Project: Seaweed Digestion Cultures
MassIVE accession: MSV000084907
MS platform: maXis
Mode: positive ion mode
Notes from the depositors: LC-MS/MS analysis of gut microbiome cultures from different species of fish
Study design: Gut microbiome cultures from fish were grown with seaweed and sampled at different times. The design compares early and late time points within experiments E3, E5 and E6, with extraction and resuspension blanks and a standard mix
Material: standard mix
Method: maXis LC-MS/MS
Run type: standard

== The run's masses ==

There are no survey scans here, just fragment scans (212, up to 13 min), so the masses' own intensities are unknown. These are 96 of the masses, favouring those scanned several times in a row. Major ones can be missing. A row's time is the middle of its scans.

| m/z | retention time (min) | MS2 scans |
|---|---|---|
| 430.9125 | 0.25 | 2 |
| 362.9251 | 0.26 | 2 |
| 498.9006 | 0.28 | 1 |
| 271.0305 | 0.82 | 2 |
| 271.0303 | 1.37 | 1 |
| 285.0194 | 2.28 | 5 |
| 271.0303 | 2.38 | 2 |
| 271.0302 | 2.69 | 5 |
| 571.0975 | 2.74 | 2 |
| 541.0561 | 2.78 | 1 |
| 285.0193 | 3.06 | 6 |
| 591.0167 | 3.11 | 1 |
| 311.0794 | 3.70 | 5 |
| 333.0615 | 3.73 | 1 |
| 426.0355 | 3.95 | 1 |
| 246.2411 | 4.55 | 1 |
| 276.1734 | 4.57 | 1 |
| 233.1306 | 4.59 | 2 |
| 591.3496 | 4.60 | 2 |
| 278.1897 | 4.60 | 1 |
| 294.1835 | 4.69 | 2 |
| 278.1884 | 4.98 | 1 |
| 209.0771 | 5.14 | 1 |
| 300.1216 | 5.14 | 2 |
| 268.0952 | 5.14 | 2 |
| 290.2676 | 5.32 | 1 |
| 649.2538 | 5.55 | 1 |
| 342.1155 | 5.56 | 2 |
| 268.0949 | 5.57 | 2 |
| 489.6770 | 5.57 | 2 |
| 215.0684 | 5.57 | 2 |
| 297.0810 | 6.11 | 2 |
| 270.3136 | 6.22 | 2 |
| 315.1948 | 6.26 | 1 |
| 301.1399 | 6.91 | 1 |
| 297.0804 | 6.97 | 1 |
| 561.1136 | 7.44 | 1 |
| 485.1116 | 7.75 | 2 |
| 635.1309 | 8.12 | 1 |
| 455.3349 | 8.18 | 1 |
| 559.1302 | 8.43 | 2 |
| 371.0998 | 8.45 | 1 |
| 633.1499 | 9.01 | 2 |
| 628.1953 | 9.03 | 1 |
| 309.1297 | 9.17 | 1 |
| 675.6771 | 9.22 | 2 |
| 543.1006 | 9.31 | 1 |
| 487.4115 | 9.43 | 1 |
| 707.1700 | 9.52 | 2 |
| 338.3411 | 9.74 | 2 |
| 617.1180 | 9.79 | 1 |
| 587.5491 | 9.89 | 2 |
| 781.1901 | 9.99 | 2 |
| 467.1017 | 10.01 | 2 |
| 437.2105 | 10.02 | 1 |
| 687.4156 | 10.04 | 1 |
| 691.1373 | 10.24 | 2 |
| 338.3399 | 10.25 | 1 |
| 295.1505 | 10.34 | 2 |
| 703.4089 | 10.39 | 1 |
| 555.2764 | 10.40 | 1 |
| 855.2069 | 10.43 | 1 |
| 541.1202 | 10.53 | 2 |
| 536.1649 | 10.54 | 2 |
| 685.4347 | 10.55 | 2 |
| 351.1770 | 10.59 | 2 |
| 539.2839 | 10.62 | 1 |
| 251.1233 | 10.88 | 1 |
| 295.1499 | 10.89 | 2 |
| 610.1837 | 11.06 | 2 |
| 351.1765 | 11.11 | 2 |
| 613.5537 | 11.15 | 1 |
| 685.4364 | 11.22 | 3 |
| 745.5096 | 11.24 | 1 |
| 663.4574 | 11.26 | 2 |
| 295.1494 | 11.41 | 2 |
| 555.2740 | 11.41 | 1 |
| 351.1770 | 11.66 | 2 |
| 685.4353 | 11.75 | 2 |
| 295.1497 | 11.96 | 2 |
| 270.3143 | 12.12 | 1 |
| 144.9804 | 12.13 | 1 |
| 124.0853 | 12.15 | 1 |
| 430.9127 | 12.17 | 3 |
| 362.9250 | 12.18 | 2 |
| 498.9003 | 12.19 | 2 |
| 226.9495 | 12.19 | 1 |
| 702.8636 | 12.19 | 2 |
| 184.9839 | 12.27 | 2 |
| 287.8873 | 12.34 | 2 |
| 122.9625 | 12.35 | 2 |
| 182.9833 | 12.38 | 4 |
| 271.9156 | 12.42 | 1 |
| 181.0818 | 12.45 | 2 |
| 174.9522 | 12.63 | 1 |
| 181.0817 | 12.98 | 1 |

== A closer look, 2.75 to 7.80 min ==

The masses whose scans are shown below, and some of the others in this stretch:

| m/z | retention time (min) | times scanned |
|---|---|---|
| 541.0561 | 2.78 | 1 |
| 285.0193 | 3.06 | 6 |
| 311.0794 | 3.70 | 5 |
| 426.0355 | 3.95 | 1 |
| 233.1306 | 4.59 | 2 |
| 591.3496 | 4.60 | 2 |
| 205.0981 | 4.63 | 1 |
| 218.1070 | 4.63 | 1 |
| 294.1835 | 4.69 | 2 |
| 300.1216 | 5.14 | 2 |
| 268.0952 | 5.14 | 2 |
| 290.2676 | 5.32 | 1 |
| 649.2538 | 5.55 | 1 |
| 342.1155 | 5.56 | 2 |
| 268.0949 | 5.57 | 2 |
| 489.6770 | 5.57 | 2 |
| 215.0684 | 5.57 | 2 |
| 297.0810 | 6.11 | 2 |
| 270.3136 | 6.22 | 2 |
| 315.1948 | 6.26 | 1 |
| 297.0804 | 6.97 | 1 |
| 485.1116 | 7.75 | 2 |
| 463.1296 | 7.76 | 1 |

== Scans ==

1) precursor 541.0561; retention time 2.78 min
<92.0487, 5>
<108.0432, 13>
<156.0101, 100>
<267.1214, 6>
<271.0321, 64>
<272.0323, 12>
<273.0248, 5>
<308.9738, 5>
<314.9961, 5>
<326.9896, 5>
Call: The ion at 271.0321 would be the monomer if this is a proton-bound dimer. Small ions: 108.0432 C6H6NO+, 92.0487 C6H6N+.

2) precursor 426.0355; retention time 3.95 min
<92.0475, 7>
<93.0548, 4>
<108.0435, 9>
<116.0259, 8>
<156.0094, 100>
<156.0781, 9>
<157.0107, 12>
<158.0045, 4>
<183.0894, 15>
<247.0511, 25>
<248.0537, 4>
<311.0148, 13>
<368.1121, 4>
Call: Likely formula C15H15N5O4S3 ([M+H]+, ion C15H16N5O4S3+).
Peak assignments:
- m/z 108.0435 C6H6NO+
- m/z 116.0259 C3H6N3S+
- m/z 156.0094 C6H6NO2S+
- m/z 247.0511 C12H11N2O2S+
Chance of each structure for C15H15N5O4S3 [M+H]+:
- Cc1nnc(NS(=O)(=O)c2ccc(NS(=O)(=O)c3ccc(N)cc3)cc2)s1 (in silico): 23%
- none of these: 77%

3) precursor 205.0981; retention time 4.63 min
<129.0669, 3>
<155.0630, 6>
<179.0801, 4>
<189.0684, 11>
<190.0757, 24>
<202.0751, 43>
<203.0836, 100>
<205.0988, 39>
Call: Best ion formula, uncertain: C16H13+.

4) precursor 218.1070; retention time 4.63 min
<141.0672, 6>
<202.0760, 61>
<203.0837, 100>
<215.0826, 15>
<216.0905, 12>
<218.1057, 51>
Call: Likely metal adduct ion.

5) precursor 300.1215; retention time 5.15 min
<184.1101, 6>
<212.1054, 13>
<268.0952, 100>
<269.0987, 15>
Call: Likely formula C17H17NO4 ([M+H]+, ion C17H18NO4+).

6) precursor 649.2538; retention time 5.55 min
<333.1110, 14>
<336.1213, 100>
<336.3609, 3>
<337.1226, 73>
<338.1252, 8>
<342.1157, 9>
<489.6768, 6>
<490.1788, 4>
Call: Ranked ion formulas (unconfirmed): C29H42N2NaO13+, score 0.19; C26H41N4O15+, score 0.13.

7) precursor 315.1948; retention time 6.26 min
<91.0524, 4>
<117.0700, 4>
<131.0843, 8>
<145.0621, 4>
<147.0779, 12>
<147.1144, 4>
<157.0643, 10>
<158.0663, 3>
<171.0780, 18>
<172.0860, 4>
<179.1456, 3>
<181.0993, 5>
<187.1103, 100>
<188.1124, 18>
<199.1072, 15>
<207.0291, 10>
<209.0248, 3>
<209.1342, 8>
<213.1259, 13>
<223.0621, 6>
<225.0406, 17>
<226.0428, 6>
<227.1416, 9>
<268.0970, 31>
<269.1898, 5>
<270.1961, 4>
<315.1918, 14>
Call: Best ion formula, uncertain: C20H27O3+. The call may need more than this one scan.
Peak assignments:
- m/z 131.0843 C10H11+
- m/z 147.0779 C10H11O+
- m/z 171.0780 C12H11O+
- m/z 181.0993 C14H13+
- m/z 187.1103 C13H15O+
- m/z 213.1259 C15H17O+
- m/z 227.1416 C16H19O+
- m/z 315.1918 C20H27O3+ precursor
Chance of each structure for C20H28O4 [M+H-H2O]+:
- CC(C)(O)c1ccc2c(c1)C(O)CC1C(C)(C(=O)O)CCCC21C: 31%
- CC(C)(O)c1ccc2c(c1)CCC1C(C)(C(=O)O)CCC(O)C21C: 5%
- none of these: 64%

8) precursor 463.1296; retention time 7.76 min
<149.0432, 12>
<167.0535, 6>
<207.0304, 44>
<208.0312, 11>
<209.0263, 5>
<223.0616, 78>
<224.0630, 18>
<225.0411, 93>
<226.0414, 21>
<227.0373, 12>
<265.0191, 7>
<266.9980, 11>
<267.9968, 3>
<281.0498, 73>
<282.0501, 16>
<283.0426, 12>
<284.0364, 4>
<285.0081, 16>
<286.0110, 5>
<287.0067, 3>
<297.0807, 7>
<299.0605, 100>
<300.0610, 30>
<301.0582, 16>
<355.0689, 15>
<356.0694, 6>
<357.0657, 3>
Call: Small ions: 149.0432 C5H9O5+. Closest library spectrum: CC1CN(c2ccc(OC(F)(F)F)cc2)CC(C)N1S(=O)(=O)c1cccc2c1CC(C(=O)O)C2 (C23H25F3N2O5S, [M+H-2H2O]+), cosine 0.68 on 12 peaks; too weak to name it.

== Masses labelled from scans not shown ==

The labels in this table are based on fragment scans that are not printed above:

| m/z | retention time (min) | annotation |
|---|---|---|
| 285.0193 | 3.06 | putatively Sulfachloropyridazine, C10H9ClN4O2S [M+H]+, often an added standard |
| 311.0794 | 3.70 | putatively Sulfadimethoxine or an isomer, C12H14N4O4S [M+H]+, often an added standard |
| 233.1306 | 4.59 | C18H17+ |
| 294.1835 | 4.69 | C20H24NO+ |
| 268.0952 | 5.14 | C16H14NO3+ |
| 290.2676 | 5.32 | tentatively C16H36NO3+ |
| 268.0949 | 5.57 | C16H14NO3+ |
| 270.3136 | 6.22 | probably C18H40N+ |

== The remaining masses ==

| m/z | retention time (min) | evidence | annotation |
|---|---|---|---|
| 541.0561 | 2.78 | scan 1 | not assigned |
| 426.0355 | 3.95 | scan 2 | probably C15H15N5O4S3 [M+H]+ |
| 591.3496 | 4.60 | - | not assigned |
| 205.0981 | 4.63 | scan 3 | tentatively C16H13+ |
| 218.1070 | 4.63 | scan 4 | probably a metal adduct ion |
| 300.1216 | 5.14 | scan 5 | probably C17H17NO4 [M+H]+ |
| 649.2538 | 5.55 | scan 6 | not assigned |
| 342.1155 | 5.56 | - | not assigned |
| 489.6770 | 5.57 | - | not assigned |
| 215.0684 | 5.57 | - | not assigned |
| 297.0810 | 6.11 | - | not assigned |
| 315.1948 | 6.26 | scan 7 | tentatively C20H27O3+ |
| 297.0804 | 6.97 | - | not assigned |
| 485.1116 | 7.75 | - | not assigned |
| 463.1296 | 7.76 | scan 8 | not assigned |